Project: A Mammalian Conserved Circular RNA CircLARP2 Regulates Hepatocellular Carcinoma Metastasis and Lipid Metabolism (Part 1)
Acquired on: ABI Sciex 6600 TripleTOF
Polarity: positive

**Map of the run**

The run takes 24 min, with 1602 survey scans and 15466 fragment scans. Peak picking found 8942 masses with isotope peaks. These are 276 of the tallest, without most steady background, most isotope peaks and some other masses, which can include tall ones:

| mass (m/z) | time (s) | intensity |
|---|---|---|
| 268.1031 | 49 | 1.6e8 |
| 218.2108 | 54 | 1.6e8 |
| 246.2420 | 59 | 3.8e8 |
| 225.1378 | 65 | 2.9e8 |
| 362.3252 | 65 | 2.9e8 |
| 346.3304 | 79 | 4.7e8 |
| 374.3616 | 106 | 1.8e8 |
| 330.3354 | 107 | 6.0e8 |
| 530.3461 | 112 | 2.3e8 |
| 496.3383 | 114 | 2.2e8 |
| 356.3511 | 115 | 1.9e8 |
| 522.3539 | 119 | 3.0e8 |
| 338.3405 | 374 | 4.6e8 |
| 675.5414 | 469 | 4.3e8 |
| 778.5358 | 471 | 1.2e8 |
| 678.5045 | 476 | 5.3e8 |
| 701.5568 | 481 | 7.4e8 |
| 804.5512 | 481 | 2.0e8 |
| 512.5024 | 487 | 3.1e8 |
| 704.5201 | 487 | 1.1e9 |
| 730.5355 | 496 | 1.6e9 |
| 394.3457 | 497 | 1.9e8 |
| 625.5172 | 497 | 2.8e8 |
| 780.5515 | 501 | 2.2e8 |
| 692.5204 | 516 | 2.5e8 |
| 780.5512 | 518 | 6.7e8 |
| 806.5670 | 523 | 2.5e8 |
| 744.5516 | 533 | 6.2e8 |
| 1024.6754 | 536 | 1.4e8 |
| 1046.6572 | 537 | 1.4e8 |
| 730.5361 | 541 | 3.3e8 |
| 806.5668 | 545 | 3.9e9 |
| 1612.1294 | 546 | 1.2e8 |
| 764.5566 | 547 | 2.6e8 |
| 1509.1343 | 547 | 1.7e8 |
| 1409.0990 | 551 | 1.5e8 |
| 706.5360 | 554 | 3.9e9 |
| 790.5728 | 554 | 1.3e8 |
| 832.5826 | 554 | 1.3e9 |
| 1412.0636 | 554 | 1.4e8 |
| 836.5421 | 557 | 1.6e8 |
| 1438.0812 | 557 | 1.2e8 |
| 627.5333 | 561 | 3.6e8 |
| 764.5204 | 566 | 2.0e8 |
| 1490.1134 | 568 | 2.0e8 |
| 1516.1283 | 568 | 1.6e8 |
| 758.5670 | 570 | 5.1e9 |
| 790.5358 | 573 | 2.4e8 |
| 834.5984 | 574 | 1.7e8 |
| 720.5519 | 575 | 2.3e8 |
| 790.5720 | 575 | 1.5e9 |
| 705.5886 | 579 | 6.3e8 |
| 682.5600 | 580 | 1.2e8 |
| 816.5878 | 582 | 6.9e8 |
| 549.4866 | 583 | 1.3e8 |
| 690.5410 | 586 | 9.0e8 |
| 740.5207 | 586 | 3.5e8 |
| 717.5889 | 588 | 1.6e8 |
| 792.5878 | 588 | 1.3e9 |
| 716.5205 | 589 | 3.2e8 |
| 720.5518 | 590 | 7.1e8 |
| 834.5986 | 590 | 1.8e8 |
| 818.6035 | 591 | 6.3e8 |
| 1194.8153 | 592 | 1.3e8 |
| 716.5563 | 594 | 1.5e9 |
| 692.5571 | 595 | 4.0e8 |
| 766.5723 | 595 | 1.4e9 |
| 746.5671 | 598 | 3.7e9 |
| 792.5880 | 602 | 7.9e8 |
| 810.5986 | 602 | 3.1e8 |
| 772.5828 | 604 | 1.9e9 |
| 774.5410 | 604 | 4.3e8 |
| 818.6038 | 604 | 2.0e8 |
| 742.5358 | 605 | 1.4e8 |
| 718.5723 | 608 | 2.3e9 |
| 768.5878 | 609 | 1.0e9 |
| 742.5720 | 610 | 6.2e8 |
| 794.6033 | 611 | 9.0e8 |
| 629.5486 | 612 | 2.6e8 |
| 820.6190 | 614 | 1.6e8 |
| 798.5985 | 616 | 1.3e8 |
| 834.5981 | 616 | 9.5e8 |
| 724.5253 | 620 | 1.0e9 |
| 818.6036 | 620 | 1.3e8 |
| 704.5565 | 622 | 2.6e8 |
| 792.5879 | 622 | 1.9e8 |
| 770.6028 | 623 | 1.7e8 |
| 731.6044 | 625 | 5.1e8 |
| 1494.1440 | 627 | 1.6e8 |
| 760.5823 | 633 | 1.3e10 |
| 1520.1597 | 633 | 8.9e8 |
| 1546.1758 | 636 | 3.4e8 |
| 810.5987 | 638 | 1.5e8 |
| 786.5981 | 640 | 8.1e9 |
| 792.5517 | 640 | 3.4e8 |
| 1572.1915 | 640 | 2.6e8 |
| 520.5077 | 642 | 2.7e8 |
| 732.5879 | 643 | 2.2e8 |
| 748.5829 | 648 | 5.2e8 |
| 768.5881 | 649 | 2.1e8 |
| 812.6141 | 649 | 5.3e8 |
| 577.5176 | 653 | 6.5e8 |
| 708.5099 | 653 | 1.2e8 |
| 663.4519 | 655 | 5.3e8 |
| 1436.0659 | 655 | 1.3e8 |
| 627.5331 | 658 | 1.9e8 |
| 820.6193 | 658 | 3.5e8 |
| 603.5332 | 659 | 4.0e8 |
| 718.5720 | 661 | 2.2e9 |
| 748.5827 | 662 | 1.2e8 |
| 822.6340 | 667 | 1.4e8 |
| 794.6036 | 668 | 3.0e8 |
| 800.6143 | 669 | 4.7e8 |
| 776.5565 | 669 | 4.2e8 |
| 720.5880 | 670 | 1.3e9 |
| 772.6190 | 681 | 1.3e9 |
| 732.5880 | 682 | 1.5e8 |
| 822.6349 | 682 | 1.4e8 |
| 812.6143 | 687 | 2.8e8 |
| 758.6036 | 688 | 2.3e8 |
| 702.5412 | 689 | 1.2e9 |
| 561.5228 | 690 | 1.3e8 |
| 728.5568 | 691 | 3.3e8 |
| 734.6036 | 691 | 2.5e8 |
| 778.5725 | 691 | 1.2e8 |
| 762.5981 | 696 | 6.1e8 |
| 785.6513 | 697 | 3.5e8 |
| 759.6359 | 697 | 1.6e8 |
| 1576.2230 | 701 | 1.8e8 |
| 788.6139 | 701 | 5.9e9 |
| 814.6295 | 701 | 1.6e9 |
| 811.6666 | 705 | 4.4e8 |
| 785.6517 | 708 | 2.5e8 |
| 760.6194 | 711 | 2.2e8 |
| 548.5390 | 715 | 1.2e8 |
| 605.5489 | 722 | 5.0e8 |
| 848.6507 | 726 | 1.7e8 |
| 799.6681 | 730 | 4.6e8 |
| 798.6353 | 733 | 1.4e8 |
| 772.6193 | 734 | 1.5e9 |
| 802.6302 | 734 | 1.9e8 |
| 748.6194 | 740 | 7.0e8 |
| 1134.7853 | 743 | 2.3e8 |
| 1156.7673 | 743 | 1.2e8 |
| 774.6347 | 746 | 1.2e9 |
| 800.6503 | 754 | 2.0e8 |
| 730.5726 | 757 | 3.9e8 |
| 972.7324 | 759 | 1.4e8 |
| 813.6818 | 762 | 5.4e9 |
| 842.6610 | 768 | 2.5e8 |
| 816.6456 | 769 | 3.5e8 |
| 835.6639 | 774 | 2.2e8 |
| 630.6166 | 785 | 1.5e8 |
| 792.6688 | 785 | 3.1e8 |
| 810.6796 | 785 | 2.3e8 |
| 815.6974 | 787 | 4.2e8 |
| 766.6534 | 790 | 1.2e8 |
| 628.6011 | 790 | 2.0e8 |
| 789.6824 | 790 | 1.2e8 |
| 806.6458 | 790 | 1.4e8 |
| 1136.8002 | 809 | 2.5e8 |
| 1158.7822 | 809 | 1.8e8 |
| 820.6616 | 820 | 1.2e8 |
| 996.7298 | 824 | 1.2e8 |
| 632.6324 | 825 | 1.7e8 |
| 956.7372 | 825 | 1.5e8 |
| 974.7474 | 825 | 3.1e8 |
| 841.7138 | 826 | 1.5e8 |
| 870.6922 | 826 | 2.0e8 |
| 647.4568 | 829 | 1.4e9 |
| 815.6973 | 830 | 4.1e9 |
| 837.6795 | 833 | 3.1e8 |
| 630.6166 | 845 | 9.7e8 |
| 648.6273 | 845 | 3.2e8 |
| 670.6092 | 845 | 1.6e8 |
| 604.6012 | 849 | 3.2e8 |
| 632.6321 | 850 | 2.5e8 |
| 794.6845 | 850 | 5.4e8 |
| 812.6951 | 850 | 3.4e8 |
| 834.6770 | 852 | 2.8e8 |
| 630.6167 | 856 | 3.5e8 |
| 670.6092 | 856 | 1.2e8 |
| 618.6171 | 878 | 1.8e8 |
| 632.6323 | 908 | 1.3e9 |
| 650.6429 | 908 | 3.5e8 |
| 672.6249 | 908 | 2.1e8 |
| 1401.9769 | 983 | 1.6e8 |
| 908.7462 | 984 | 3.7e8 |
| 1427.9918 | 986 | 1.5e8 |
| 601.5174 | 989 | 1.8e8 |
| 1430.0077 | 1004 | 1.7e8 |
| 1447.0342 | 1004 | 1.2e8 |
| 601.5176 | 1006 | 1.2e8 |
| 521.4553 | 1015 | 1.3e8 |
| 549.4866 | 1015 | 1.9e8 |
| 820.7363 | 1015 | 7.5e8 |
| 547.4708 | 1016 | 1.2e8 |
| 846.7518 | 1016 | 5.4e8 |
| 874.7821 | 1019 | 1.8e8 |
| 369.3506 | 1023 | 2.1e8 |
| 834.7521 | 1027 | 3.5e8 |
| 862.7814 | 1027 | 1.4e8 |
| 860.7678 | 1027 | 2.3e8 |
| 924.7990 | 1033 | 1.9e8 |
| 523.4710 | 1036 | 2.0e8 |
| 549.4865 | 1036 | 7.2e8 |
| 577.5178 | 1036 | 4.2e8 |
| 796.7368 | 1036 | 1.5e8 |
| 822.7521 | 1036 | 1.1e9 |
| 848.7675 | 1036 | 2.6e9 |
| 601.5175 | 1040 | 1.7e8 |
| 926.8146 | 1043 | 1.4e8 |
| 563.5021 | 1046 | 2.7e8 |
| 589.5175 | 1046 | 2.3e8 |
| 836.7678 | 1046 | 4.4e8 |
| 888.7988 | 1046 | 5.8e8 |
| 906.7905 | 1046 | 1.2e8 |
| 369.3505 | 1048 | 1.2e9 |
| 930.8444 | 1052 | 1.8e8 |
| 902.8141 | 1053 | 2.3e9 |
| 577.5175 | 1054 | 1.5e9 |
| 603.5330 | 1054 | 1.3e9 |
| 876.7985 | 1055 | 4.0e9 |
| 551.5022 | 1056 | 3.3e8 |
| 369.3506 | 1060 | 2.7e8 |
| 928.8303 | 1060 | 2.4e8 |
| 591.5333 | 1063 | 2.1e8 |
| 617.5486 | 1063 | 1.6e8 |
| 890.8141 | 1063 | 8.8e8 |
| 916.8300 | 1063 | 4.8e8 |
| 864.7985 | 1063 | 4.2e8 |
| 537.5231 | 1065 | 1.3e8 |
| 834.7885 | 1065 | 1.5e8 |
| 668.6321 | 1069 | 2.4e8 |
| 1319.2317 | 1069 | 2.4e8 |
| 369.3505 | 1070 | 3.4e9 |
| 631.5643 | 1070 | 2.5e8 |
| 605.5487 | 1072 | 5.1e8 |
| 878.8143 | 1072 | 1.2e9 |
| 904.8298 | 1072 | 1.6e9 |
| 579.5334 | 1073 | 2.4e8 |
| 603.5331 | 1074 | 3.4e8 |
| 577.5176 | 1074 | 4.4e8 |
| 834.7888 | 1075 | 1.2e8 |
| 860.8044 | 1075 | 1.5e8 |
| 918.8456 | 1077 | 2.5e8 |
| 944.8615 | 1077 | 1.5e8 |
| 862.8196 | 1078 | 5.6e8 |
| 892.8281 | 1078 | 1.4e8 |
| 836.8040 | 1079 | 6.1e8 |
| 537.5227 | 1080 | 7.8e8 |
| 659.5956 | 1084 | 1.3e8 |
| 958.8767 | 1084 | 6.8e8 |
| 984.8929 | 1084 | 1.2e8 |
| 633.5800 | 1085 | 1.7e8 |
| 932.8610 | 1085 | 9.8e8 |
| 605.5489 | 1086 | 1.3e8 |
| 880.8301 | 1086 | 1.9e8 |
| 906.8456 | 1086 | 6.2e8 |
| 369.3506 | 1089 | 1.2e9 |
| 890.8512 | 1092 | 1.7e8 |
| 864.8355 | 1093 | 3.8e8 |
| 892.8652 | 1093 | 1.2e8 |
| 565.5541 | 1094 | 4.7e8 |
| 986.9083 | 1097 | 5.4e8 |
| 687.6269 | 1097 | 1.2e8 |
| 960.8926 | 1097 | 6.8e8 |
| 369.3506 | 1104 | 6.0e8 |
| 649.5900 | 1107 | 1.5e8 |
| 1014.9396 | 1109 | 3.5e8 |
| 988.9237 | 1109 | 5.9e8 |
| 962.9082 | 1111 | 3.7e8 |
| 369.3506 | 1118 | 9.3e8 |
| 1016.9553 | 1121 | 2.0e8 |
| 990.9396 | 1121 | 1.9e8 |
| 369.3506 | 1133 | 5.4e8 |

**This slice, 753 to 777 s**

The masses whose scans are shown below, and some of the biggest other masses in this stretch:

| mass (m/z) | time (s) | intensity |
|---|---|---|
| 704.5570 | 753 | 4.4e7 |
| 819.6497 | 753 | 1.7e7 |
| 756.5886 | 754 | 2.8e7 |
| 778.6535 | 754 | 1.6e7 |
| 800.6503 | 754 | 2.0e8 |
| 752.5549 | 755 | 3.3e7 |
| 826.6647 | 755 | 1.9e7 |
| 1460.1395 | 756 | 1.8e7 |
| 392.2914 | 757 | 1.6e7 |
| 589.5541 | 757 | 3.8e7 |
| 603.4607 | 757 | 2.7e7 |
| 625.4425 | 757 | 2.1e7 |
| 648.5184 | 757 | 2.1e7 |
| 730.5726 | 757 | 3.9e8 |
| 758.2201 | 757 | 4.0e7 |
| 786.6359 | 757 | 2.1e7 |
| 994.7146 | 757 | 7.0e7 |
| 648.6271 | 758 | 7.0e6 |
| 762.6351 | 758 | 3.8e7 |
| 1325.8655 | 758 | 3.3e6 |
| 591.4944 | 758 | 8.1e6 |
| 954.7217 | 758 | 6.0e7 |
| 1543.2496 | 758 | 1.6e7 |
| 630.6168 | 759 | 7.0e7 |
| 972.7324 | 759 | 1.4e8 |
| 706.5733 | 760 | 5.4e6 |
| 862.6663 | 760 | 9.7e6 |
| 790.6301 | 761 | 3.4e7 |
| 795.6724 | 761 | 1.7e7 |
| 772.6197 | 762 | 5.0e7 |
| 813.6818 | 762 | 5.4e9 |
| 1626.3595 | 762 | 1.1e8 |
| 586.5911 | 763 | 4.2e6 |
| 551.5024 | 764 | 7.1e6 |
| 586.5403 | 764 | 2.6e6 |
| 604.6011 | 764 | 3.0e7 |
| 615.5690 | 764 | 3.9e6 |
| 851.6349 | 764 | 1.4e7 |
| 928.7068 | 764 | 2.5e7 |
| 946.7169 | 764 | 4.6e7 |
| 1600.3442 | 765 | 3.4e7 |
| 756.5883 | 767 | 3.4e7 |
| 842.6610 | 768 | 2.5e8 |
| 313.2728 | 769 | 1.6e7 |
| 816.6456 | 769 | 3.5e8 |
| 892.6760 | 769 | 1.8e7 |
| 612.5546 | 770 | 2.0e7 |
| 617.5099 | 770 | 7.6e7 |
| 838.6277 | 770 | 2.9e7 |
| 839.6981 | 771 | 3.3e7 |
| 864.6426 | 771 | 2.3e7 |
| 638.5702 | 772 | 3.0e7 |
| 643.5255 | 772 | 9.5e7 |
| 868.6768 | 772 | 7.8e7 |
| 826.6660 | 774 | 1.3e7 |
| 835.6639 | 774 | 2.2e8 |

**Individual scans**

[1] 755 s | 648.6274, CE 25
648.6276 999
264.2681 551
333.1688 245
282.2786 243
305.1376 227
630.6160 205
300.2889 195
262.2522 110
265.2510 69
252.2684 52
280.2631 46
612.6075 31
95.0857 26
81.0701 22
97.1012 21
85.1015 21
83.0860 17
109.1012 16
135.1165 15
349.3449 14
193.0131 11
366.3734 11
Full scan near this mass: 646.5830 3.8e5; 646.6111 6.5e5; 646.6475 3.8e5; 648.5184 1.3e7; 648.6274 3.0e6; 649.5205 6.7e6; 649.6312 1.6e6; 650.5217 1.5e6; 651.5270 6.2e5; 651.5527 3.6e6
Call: [M+H]+ of Cer 42:2;O2, C42H81NO3.
Peaks:
648.6276: C42H82NO3+ precursor
612.6075: C42H78NO+
300.2889: C18H38NO2+
282.2786: C18H36NO+
280.2631: C18H34NO+
264.2681: C18H34N+
262.2522: C18H32N+
252.2684: C17H34N+
95.0857: C7H11+
81.0701: C6H9+

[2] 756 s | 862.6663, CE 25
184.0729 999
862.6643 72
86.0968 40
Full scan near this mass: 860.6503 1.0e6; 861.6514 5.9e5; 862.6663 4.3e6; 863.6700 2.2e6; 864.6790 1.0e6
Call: Tentative composition C51H93NO7P+. Likely class: Glycerophospholipids.
Peaks:
862.6643: C51H93NO7P+ precursor
184.0729: C5H15NO4P+

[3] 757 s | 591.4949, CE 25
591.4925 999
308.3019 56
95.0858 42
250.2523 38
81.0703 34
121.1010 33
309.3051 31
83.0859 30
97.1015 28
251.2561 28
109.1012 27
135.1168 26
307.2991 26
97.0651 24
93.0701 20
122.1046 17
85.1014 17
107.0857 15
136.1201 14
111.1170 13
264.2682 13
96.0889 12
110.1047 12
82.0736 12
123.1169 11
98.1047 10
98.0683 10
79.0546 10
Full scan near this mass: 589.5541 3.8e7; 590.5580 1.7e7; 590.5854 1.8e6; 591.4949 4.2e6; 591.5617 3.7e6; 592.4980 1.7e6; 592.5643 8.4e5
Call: Fragments with one fitting formula: 135.1168 C10H15+, 123.1169 C9H15+, 121.1010 C9H13+, 111.1170 C8H15+, 109.1012 C8H13+, 107.0857 C8H11+, 97.1015 C7H13+, 97.0651 C6H9O+, 95.0858 C7H11+, 93.0701 C7H9+, 85.1014 C6H13+, 83.0859 C6H11+, 81.0703 C6H9+, 79.0546 C6H7+.

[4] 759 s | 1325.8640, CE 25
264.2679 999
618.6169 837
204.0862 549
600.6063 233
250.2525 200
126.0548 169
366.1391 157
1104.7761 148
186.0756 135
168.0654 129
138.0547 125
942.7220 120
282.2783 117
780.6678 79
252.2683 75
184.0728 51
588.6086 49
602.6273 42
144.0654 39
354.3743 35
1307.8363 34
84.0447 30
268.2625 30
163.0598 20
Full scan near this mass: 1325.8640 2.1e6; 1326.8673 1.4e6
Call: Ion C67H125N2O23+, likely [M+H]+ of C67H124N2O23; structure open.
Peaks:
1104.7761: C59H110NO17+
366.1391: C14H24NO10+
282.2783: C18H36NO+
264.2679: C18H34N+
252.2683: C17H34N+
250.2525: C17H32N+
204.0862: C8H14NO5+
186.0756: C8H12NO4+
168.0654: C8H10NO3+
138.0547: C7H8NO2+
126.0548: C6H8NO2+
Structure candidates for C67H124N2O23 [M+H]+, most likely first:
Gb4Cer d18:1/23:0, CCCCCCCCCCCCCC=CC(O)C(COC1OC(CO)C(OC2OC(CO)C(OC3OC(CO)C(O)C(OC4OC(CO)C(O)C(O)C4NC(C)=O)C3O)C(O)C2O)C(O)C1O)NC(=O)CCCCCCCCCCCCCCCCCCCCCC (0.18)
iGb4Cer d18:1/23:0, CCCCCCCCCCCCCC=CC(O)C(COC1OC(CO)C(OC2OC(CO)C(O)C(OC3OC(CO)C(O)C(OC4OC(CO)C(O)C(O)C4NC(C)=O)C3O)C2O)C(O)C1O)NC(=O)CCCCCCCCCCCCCCCCCCCCCC (0.15)
GA1 d18:1/23:0, CCCCCCCCCCCCCC=CC(O)C(COC1OC(CO)C(OC2OC(CO)C(OC3OC(CO)C(O)C(OC4OC(CO)C(O)C(O)C4O)C3NC(C)=O)C(O)C2O)C(O)C1O)NC(=O)CCCCCCCCCCCCCCCCCCCCCC (0.04)
something else (0.63)

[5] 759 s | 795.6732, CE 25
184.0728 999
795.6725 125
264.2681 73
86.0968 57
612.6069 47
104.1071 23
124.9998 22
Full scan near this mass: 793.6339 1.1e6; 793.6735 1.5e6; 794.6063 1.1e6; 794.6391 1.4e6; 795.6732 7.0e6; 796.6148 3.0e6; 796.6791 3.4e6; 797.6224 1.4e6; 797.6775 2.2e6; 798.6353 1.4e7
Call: Tentative composition C47H92N2O5P+. This ion alone may not settle the call.
Peaks:
795.6725: C47H92N2O5P+ precursor
612.6069: C42H78NO+
264.2681: C18H34N+
184.0728: C5H15NO4P+
86.0968: C5H12N+

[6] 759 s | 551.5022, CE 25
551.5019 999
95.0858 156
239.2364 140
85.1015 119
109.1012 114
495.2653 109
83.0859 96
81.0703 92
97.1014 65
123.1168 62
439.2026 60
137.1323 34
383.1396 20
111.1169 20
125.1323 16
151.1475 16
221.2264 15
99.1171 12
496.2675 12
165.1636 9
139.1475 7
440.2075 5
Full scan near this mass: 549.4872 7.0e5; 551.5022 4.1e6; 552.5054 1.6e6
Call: Composition C35H67O4+; not identified further. Likely class: Glycerolipids.
Peaks:
551.5019: C35H67O4+ precursor
239.2364: C16H31O+
221.2264: C16H29+
165.1636: C12H21+
151.1475: C11H19+
139.1475: C10H19+
137.1323: C10H17+
125.1323: C9H17+
123.1168: C9H15+
111.1169: C8H15+
109.1012: C8H13+
99.1171: C7H15+
97.1014: C7H13+
95.0858: C7H11+
85.1015: C6H13+
83.0859: C6H11+
81.0703: C6H9+

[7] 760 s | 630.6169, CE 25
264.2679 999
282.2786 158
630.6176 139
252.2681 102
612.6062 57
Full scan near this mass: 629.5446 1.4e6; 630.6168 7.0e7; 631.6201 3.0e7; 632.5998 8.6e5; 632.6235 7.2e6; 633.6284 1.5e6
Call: Composition C42H80NO2+; not identified further. Likely class: Sphingolipids.
Peaks:
630.6176: C42H80NO2+ precursor
612.6062: C42H78NO+
282.2786: C18H36NO+
264.2679: C18H34N+
252.2681: C17H34N+

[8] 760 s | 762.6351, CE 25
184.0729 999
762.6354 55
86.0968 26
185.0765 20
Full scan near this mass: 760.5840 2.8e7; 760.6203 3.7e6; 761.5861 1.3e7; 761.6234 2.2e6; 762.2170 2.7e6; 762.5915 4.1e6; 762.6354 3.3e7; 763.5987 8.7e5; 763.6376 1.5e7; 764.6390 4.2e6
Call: Composition C43H89NO7P+; not identified further.
Peaks:
762.6354: C43H89NO7P+ precursor
184.0729: C5H15NO4P+

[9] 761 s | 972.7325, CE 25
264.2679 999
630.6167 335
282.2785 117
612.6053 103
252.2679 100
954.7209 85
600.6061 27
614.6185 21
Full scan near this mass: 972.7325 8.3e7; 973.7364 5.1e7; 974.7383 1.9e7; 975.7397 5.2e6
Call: Ion C54H102NO13+, likely [M+H]+ of C54H101NO13; structure open. Likely class: Sphingolipids.
Peaks:
630.6167: C42H80NO2+
282.2785: C18H36NO+
264.2679: C18H34N+
252.2679: C17H34N+

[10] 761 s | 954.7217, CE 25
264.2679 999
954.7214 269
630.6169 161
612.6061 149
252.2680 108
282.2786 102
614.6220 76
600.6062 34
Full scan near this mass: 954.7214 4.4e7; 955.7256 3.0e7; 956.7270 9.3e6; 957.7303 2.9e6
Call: Elutes with scan 9, and the two masses fit one molecule, C54H101NO13, as [M+H]+ there and [M+H-H2O]+ here. A weak lead: Hex2Cer 42:2;O2, C54H101NO13, [M+H-H2O]+.
Peaks:
954.7214: C54H100NO12+ precursor
630.6169: C42H80NO2+
614.6220: C42H80NO+
282.2786: C18H36NO+
264.2679: C18H34N+
252.2680: C17H34N+

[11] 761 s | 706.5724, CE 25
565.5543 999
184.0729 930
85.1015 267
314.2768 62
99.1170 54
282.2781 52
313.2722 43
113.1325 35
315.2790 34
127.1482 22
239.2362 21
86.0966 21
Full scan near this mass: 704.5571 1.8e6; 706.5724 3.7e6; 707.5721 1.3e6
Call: Composition C39H81NO7P+; not identified further. Likely class: Glycerophospholipids.
Peaks:
565.5543: C37H73O3+
184.0729: C5H15NO4P+
99.1170: C7H15+
85.1015: C6H13+

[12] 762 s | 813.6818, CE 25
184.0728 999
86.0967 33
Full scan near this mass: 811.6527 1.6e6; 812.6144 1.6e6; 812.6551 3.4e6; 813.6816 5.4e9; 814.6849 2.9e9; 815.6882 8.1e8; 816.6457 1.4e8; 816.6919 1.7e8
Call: Ion C47H94N2O6P+, likely [M+H]+ of C47H93N2O6P; structure open. Likely class: Sphingolipids.
Peaks:
184.0728: C5H15NO4P+

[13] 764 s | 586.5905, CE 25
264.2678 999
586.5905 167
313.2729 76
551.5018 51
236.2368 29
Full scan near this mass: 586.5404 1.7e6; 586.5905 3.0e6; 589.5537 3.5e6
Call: Ion C40H76NO+, likely [M+H-2H2O]+ of C40H79NO3; structure open. Likely class: Sphingolipids.
Peaks:
586.5905: C40H76NO+ precursor
264.2678: C18H34N+

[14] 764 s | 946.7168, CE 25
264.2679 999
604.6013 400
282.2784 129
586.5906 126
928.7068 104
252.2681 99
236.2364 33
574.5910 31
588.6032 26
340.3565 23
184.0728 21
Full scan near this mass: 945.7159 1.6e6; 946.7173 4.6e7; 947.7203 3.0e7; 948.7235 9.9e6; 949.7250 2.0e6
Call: Ion C52H100NO13+, likely [M+H]+ of C52H99NO13; structure open. Likely class: Sphingolipids.
Peaks:
928.7068: C52H98NO12+
604.6013: C40H78NO2+
586.5906: C40H76NO+
282.2784: C18H36NO+
264.2679: C18H34N+
252.2681: C17H34N+

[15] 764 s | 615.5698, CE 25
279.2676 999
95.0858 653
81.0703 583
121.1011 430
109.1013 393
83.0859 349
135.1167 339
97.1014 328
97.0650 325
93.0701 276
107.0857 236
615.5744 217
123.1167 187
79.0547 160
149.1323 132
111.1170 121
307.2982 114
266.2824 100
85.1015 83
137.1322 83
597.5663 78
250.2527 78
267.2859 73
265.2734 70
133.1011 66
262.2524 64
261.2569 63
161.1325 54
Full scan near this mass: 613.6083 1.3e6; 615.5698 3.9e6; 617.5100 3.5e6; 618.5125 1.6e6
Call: Tentative composition C41H75O3+.
Peaks:
615.5744: C41H75O3+ precursor
279.2676: C19H35O+
261.2569: C19H33+
161.1325: C12H17+
149.1323: C11H17+
137.1322: C10H17+
135.1167: C10H15+
133.1011: C10H13+
123.1167: C9H15+
121.1011: C9H13+
111.1170: C8H15+
109.1013: C8H13+
107.0857: C8H11+
97.1014: C7H13+
97.0650: C6H9O+
95.0858: C7H11+
93.0701: C7H9+
85.1015: C6H13+
83.0859: C6H11+
81.0703: C6H9+
79.0547: C6H7+
Structure candidates for C41H74O3 [M+H]+, most likely first:
CCCCCC=CCC=CCCCCCCCCC1(CCCCCCCCC=CCC=CCCCCC)OCC(CCO)O1 (0.41)
something else (0.59)

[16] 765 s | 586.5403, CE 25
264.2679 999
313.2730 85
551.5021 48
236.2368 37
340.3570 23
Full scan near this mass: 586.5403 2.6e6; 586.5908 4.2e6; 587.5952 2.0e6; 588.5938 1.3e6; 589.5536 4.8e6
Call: Composition C35H72NO5+; not identified further. Likely class: Glycerolipids. This ion alone may not settle the call.
Peaks:
551.5021: C35H67O4+
313.2730: C19H37O3+
264.2679: C18H34N+

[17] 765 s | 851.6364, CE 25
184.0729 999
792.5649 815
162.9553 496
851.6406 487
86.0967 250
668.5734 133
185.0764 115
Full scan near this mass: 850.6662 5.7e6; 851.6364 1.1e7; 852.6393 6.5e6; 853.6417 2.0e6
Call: Elutes with scan 12, and the two masses fit one molecule, C47H93N2O6P, as [M+H]+ there and [M+K]+ here. A weak lead: SM 42:2;O2, C47H93N2O6P, [M+K]+. This ion alone may not settle the call.
Peaks:
851.6406: C47H93KN2O6P+ precursor
792.5649: C44H84KNO6P+
162.9553: C2H5KO4P+
86.0967: C5H12N+

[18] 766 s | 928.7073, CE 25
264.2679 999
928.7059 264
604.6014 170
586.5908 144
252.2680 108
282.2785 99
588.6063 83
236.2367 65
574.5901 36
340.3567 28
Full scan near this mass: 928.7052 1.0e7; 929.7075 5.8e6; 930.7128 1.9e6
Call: Comes out with scan 14, and together they fit one molecule, C52H99NO13, as [M+H]+ there and [M+H-H2O]+ here. A weak lead: Hex2Cer 40:1;O2, C52H99NO13, [M+H-H2O]+.
Peaks:
928.7059: C52H98NO12+ precursor
604.6014: C40H78NO2+
588.6063: C40H78NO+
586.5908: C40H76NO+
282.2785: C18H36NO+
264.2679: C18H34N+
252.2680: C17H34N+
236.2367: C16H30N+

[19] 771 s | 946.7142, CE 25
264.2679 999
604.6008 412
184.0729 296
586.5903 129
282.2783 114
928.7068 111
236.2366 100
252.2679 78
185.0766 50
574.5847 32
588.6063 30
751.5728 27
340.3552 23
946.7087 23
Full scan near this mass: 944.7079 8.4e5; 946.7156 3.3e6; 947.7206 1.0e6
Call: Elutes with scan 18, and the two masses fit one molecule, C52H99NO13, as [M+H-H2O]+ there and [M+H]+ here. So this ion is probably C52H100NO13+.
Peaks:
946.7087: C52H100NO13+ precursor
928.7068: C52H98NO12+
282.2783: C18H36NO+
264.2679: C18H34N+
252.2679: C17H34N+
236.2366: C16H30N+

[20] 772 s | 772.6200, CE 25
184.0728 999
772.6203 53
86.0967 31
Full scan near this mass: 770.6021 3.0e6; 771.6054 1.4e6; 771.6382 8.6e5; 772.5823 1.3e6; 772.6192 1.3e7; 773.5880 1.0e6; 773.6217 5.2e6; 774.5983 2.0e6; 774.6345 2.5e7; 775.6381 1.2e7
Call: [M+H]+ of PC O-36:2, C44H86NO7P.
Peaks:
772.6203: C44H87NO7P+ precursor
184.0728: C5H15NO4P+

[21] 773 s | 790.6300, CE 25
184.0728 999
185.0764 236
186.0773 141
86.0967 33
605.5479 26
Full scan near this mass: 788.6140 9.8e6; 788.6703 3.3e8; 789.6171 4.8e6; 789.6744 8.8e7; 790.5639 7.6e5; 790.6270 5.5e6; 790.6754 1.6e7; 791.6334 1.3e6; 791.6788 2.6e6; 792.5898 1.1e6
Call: Composition C44H89NO8P+; not identified further. Likely class: Glycerophospholipids.
Peaks:
184.0728: C5H15NO4P+

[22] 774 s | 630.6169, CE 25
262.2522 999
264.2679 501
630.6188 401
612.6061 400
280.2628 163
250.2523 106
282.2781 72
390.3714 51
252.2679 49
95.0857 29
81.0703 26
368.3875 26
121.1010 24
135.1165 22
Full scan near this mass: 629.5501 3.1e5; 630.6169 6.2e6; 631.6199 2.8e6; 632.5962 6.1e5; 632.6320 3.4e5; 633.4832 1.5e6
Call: This mass peaks at the same time as that of scan 10, which has this ion among its fragments, so it may be a piece broken off in the ion source. Without that clue: Composition C42H80NO2+; not identified further. Likely class: Fatty Acyls.
Peaks:
630.6188: C42H80NO2+ precursor
612.6061: C42H78NO+
280.2628: C18H34NO+
264.2679: C18H34N+
262.2522: C18H32N+
252.2679: C17H34N+
250.2523: C17H32N+

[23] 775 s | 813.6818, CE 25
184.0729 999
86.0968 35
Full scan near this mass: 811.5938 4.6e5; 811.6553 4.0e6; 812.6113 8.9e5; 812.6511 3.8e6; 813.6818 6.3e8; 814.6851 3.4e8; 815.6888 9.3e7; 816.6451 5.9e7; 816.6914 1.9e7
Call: Elutes with scan 17, and the two masses fit one molecule, C47H93N2O6P, as [M+K]+ there and [M+H]+ here. That would make the ion C47H94N2O6P+.
Peaks:
184.0729: C5H15NO4P+

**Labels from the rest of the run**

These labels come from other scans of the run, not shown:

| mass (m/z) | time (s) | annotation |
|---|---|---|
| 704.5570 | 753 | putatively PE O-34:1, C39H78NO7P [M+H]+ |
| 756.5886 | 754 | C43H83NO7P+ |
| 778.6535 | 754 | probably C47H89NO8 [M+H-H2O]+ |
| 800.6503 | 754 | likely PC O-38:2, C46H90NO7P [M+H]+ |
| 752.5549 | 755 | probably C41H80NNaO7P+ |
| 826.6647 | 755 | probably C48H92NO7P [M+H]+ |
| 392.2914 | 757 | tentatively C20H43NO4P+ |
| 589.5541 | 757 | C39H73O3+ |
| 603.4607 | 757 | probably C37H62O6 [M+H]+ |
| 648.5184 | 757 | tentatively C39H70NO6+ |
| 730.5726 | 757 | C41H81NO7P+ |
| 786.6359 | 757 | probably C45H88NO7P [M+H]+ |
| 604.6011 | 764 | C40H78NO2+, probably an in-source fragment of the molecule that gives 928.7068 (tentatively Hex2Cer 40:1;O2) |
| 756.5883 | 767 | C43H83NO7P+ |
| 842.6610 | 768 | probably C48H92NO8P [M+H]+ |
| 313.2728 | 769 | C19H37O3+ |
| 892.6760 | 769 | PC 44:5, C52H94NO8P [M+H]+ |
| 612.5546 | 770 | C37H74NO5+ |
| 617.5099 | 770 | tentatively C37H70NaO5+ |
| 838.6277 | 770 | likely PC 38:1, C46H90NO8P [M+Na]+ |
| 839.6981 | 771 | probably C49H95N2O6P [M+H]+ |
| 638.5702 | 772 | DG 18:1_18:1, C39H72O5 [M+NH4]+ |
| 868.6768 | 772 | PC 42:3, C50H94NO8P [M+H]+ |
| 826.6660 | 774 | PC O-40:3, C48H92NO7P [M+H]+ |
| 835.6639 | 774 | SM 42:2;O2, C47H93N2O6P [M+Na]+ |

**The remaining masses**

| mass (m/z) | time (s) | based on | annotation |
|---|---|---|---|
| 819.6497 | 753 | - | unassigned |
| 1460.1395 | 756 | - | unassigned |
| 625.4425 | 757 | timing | probably [M+Na]+ of the molecule that gives 603.4607 (C37H62O6) |
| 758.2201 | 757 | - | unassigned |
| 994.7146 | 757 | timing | probably [M+Na]+ of the molecule that gives 954.7217 (tentatively Hex2Cer 42:2;O2) |
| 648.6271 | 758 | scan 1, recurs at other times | Cer 42:2;O2, C42H81NO3 [M+H]+ (perhaps background, or a peak's tail) |
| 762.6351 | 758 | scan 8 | C43H89NO7P+ |
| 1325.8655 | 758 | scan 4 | probably C67H124N2O23 [M+H]+ |
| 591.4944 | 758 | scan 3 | unassigned |
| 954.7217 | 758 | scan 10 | tentatively Hex2Cer 42:2;O2, C54H101NO13 [M+H-H2O]+ |
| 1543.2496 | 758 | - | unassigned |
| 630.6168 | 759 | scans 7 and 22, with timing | C42H80NO2+, probably an in-source fragment of the molecule that gives 954.7217 (tentatively Hex2Cer 42:2;O2) |
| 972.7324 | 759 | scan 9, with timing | probably [M+H]+ of the molecule that gives 954.7217 (tentatively Hex2Cer 42:2;O2) |
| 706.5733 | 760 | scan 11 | C39H81NO7P+ |
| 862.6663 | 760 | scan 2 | tentatively C51H93NO7P+ |
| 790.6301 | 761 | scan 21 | C44H89NO8P+ |
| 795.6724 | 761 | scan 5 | tentatively C47H92N2O5P+ |
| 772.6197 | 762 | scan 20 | PC O-36:2, C44H86NO7P [M+H]+ |
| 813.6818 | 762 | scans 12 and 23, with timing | probably [M+H]+ of the molecule that gives 851.6349 (tentatively SM 42:2;O2) |
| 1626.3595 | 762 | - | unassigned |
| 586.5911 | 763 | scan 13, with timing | C40H76NO+, probably an in-source fragment of the molecule that gives 928.7068 (tentatively Hex2Cer 40:1;O2) |
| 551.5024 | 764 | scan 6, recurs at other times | C35H67O4+ (perhaps background, or a peak's tail) |
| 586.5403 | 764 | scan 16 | probably C35H72NO5+ |
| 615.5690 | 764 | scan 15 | tentatively C41H75O3+ |
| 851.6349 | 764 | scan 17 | tentatively SM 42:2;O2, C47H93N2O6P [M+K]+ |
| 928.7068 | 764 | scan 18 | tentatively Hex2Cer 40:1;O2, C52H99NO13 [M+H-H2O]+ |
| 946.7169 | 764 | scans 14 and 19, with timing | probably [M+H]+ of the molecule that gives 928.7068 (tentatively Hex2Cer 40:1;O2) |
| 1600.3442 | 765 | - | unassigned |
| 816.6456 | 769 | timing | probably [M+H]+ of the molecule that gives 838.6277 (likely PC 38:1) |
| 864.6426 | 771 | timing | probably [M+Na]+ of the molecule that gives 842.6610 (C48H92NO8P) |
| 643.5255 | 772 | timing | probably [M+Na]+ of the molecule that gives 638.5702 (DG 18:1_18:1) |

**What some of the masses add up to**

- At 757 s, 2 masses probably come from one molecule, C37H62O6: 603.4607 [M+H]+ and 625.4425 [M+Na]+.
- At 758 s, 4 masses probably come from one molecule, tentatively Hex2Cer 42:2;O2 (C54H101NO13): 954.7217 [M+H-H2O]+, 972.7324 [M+H]+, 994.7146 [M+Na]+ and 630.6168 fragment.
- At 764 s, 2 masses probably come from one molecule, tentatively SM 42:2;O2 (C47H93N2O6P): 851.6349 [M+K]+ and 813.6818 [M+H]+.
- At 764 s, 4 masses probably come from one molecule, tentatively Hex2Cer 40:1;O2 (C52H99NO13): 928.7068 [M+H-H2O]+, 946.7169 [M+H]+, 586.5911 fragment and 604.6011 fragment.
- At 768 s, 2 masses probably come from one molecule, C48H92NO8P: 842.6610 [M+H]+ and 864.6426 [M+Na]+.
- At 770 s, 2 masses probably come from one molecule, likely PC 38:1 (C46H90NO8P): 838.6277 [M+Na]+ and 816.6456 [M+H]+.
- At 772 s, 2 masses probably come from one molecule, DG 18:1_18:1 (C39H72O5): 638.5702 [M+NH4]+ and 643.5255 [M+Na]+.